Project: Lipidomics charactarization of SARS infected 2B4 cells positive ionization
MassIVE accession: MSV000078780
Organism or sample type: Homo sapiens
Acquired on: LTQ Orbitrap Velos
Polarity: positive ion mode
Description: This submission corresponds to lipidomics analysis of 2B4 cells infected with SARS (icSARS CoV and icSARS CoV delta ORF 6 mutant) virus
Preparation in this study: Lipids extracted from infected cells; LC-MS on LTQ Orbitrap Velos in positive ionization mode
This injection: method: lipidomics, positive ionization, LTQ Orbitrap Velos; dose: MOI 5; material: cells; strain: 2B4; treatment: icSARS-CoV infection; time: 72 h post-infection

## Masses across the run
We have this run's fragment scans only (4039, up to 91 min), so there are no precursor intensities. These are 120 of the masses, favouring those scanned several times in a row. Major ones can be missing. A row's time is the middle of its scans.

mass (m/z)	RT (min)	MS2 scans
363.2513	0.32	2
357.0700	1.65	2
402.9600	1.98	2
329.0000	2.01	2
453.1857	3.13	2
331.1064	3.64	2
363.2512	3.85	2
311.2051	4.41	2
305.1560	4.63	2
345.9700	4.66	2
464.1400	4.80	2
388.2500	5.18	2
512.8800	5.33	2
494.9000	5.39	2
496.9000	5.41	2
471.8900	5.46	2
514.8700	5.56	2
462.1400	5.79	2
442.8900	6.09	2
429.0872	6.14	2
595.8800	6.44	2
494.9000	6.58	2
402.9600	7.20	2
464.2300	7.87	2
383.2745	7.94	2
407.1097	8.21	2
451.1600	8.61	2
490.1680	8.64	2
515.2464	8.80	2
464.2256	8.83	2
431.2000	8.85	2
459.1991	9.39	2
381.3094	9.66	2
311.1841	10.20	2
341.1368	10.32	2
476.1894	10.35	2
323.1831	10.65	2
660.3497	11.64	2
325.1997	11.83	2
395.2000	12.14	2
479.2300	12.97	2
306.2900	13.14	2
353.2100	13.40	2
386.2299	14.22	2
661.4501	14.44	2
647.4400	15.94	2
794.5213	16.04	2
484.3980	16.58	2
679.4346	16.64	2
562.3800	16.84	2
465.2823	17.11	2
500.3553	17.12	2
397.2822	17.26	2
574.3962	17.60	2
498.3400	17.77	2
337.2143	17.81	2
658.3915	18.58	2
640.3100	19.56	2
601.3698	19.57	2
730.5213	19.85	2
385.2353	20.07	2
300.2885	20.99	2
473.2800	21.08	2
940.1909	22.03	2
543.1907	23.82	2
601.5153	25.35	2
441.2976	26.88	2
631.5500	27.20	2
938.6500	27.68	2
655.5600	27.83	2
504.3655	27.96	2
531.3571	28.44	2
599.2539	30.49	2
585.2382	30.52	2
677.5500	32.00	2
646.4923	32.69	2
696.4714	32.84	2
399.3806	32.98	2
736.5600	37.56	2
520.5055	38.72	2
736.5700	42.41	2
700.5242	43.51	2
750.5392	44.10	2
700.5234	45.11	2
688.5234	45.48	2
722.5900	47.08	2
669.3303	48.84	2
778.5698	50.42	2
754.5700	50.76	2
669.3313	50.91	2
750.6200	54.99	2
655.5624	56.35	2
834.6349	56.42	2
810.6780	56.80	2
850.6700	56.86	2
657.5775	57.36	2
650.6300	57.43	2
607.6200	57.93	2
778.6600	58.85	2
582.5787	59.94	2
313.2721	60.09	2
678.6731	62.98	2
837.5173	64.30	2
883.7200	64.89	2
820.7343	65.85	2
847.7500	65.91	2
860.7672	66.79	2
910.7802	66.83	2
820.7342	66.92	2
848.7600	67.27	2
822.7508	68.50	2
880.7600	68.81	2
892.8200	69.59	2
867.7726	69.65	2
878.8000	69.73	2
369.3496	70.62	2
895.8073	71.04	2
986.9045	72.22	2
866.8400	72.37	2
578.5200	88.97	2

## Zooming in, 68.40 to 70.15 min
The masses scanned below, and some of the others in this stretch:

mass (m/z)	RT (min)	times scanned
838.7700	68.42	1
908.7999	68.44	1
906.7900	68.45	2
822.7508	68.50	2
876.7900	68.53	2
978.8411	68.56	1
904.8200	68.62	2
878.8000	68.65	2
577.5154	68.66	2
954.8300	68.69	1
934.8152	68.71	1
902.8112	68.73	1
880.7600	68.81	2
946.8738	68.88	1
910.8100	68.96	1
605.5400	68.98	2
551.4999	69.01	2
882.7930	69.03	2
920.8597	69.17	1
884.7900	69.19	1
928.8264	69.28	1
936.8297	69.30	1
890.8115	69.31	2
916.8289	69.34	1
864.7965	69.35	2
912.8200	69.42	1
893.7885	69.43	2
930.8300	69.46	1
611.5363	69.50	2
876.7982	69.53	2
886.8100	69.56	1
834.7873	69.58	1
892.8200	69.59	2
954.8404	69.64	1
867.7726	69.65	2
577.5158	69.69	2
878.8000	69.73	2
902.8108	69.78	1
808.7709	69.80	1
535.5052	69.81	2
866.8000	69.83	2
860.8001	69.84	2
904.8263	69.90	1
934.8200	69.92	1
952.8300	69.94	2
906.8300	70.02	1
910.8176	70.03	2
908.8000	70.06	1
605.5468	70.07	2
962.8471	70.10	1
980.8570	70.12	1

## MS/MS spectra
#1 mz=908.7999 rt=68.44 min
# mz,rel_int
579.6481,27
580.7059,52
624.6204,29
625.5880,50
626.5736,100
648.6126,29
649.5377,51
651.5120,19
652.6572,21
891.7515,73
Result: Tentative composition C59H106NO5+. A better scan would help confirm this.

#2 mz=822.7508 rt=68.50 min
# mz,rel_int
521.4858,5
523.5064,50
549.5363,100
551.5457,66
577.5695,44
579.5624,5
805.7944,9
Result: Composition C51H100NO6+; not identified further. A better scan would help confirm this.

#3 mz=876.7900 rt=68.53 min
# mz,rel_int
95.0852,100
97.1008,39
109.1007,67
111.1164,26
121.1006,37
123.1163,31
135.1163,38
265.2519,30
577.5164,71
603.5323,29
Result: Tentative composition C55H104NO6+. What was isolated is the M+2 isotope of that ion.

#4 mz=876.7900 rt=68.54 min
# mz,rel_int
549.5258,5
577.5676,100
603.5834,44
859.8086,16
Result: Tentative composition C55H104NO6+. What was isolated is the M+2 isotope of that ion.

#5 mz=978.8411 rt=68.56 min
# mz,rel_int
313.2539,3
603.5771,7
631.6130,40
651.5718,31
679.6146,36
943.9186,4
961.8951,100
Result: Tentative composition C63H112NO6+. A better scan would help confirm this.

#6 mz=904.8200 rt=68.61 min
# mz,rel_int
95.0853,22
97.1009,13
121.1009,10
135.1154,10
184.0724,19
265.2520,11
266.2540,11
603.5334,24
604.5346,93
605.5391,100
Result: Composition C57H108NO6+; not identified further. What was isolated is the M+2 isotope of that ion.

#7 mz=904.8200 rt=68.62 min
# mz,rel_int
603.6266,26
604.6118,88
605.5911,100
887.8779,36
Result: Composition C57H108NO6+; not identified further. What was isolated is the M+2 isotope of that ion.

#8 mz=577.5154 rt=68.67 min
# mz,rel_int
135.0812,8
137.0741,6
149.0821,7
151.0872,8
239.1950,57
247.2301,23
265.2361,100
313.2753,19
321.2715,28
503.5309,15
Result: Composition C37H69O4+; not identified further. A better scan would help confirm this. Some main peaks are unassigned, so the spectrum may be mixed.

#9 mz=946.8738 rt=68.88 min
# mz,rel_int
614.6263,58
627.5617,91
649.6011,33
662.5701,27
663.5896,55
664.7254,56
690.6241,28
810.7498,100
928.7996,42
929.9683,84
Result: Tentative composition C60H116NO6+.

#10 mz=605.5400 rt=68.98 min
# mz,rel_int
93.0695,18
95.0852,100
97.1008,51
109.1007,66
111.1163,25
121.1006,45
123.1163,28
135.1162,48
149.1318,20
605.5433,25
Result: By mass alone: 149.1318 C11H17+, 135.1162 C10H15+, 123.1163 C9H15+, 121.1006 C9H13+, 111.1163 C8H15+, 109.1007 C8H13+, 97.1008 C7H13+, 95.0852 C7H11+, 93.0695 C7H9+.

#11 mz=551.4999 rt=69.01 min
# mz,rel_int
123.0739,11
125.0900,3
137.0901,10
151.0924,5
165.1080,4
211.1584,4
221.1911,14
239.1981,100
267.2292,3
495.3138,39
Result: Composition C35H67O4+; not identified further. A better scan would help confirm this.

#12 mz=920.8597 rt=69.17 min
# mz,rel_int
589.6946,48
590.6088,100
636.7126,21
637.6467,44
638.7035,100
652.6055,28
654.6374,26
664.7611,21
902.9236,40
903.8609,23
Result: Tentative composition C58H114NO6+.

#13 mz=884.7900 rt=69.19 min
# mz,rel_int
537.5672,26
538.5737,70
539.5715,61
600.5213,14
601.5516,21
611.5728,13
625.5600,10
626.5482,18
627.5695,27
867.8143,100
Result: Tentative composition C57H104NO5+. What was isolated is the M+2 isotope of that ion.

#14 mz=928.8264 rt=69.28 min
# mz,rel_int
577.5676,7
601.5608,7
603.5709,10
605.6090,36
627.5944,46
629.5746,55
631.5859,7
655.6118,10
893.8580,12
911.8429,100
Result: Tentative composition C59H110NO6+. A better scan would help confirm this.

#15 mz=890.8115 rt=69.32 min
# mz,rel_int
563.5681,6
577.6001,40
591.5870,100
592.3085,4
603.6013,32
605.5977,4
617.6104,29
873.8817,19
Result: Tentative composition C56H108NO6+.

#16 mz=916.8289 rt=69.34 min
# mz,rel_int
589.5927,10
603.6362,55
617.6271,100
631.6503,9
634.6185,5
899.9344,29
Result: Composition C58H110NO6+; not identified further. A better scan would help confirm this.

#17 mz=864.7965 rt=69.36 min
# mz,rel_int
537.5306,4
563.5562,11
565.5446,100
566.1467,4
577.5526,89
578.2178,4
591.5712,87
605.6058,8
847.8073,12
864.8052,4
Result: Tentative composition C54H106NO6+.
Peak formulas, by exact mass:
  m/z 577.5526 C38H73O3+
  m/z 591.5712 C39H75O3+
  m/z 864.8052 C54H106NO6+ (precursor)

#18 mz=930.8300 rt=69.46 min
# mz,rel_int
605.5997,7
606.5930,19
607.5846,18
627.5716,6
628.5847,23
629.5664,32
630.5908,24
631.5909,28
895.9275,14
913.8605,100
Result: Tentative composition C59H110NO6+. What was isolated is the M+2 isotope of that ion.

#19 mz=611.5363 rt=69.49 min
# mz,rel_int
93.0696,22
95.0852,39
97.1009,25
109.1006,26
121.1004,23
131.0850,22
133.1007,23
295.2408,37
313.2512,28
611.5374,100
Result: Tentative composition C41H71O3+.
Peak formulas, by exact mass:
  m/z 93.0696 C7H9+
  m/z 95.0852 C7H11+
  m/z 97.1009 C7H13+
  m/z 109.1006 C8H13+
  m/z 121.1004 C9H13+
  m/z 131.0850 C10H11+
  m/z 133.1007 C10H13+
  m/z 295.2408 C22H31+
  m/z 313.2512 C22H33O+
  m/z 611.5374 C41H71O3+ (precursor)

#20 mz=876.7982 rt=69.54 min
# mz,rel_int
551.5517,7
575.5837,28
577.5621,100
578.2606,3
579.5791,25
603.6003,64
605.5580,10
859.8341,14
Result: Composition C55H106NO6+; not identified further. A better scan would help confirm this.

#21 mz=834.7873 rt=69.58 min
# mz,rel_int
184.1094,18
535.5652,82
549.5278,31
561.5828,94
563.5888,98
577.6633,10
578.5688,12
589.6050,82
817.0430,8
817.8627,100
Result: Tentative composition C53H104NO5+. A better scan would help confirm this.

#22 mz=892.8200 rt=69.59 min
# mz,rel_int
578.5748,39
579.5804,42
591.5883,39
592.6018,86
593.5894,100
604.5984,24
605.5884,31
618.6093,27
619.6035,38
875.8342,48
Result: Tentative composition C56H108NO6+. What was isolated is the M+2 isotope of that ion.

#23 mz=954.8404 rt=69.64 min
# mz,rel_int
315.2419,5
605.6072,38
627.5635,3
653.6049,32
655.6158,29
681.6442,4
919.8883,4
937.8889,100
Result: Composition C61H112NO6+; not identified further. A better scan would help confirm this. Some main peaks are unassigned, so the spectrum may be mixed.

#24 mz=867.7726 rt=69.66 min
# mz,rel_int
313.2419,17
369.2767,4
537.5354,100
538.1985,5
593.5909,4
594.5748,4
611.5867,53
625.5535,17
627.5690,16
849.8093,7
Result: Tentative composition C57H103O5+. A better scan would help confirm this.
Peak formulas, by exact mass:
  m/z 537.5354 C39H69+
  m/z 625.5535 C42H73O3+
  m/z 627.5690 C42H75O3+

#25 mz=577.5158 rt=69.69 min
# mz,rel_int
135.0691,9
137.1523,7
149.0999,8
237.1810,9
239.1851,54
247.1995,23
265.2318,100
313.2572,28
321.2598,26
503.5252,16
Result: Tentative composition C37H69O4+. A better scan would help confirm this. Some main peaks are unassigned, so the spectrum may be mixed.

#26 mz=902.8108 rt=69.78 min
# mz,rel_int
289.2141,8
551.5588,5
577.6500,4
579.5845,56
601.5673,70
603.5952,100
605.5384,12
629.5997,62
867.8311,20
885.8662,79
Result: Tentative composition C57H108NO6+.

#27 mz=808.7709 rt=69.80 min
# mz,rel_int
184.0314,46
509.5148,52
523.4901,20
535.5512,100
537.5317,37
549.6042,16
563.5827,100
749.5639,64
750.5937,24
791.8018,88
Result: Tentative composition C51H102NO5+. A better scan would help confirm this.

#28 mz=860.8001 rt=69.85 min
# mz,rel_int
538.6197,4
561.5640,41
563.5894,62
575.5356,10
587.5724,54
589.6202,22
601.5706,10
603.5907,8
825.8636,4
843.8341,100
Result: Tentative composition C55H106NO5+. A better scan would help confirm this.

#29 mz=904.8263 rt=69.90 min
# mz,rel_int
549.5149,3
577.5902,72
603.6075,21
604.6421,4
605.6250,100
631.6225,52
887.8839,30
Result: Tentative composition C57H110NO6+.
Peak formulas, by exact mass:
  m/z 577.5902 C39H77O2+
  m/z 603.6075 C41H79O2+

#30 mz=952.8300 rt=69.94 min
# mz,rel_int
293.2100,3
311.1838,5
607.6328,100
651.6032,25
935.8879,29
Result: Tentative composition C61H110NO6+.

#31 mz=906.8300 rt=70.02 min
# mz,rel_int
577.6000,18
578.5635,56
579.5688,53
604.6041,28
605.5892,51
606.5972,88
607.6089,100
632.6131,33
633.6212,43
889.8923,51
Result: Tentative composition C57H110NO6+. What was isolated is the M+2 isotope of that ion.

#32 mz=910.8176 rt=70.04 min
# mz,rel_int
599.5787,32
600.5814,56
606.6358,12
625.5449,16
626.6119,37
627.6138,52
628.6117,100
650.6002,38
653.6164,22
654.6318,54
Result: Tentative composition C59H108NO5+. A better scan would help confirm this.

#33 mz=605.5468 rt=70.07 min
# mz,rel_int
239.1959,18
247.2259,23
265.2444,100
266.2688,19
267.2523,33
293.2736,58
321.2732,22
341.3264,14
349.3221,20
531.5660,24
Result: Composition C39H73O4+; not identified further. A better scan would help confirm this.

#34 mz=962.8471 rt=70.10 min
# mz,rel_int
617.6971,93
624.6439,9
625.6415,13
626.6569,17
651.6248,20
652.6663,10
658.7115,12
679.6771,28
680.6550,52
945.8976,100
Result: Tentative composition C63H112NO5+. This ion alone may not settle the call.

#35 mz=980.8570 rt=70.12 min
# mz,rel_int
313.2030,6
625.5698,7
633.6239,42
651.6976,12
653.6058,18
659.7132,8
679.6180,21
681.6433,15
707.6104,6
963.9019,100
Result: Tentative composition C63H114NO6+. A better scan would help confirm this.

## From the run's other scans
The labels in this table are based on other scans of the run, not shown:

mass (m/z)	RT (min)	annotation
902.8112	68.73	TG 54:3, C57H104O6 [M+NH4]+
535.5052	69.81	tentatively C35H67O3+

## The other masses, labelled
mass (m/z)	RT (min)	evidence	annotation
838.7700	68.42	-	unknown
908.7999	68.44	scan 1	tentatively C59H106NO5+
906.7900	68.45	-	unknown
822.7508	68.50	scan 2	probably C51H100NO6+
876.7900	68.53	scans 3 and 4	perhaps an isotope peak of C55H104NO6+
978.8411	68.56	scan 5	tentatively C63H112NO6+
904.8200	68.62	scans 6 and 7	perhaps an isotope peak of C57H108NO6+
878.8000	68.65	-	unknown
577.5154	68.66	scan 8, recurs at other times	probably C37H69O4+ (the spectrum may be mixed) (perhaps background, or a peak's tail)
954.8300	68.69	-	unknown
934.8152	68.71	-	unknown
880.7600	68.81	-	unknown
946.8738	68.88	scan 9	tentatively C60H116NO6+
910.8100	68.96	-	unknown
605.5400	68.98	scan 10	unknown
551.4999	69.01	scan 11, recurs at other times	probably C35H67O4+ (perhaps background, or a peak's tail)
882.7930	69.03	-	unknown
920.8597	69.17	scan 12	tentatively C58H114NO6+
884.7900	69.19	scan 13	perhaps an isotope peak of C57H104NO5+
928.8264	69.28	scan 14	tentatively C59H110NO6+
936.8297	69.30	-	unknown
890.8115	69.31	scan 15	tentatively C56H108NO6+
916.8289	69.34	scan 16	probably C58H110NO6+
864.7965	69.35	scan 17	tentatively C54H106NO6+
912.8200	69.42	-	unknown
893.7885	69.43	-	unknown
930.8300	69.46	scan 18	perhaps an isotope peak of C59H110NO6+
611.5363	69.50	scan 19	tentatively C41H71O3+
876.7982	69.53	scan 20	probably C55H106NO6+
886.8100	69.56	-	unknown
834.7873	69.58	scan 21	tentatively C53H104NO5+
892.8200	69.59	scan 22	perhaps an isotope peak of C56H108NO6+
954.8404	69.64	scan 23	probably C61H112NO6+ (the spectrum may be mixed)
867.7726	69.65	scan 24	tentatively C57H103O5+
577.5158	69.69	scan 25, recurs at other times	tentatively C37H69O4+ (the spectrum may be mixed) (perhaps background, or a peak's tail)
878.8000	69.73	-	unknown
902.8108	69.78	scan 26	tentatively C57H108NO6+
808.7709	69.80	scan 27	tentatively C51H102NO5+
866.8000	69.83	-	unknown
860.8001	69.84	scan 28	tentatively C55H106NO5+
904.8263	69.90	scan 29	tentatively C57H110NO6+
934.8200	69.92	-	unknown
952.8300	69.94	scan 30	tentatively C61H110NO6+
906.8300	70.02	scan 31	perhaps an isotope peak of C57H110NO6+
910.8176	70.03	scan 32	tentatively C59H108NO5+
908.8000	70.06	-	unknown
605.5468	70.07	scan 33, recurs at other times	probably C39H73O4+ (perhaps background, or a peak's tail)
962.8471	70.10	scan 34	tentatively C63H112NO5+
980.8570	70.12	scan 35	tentatively C63H114NO6+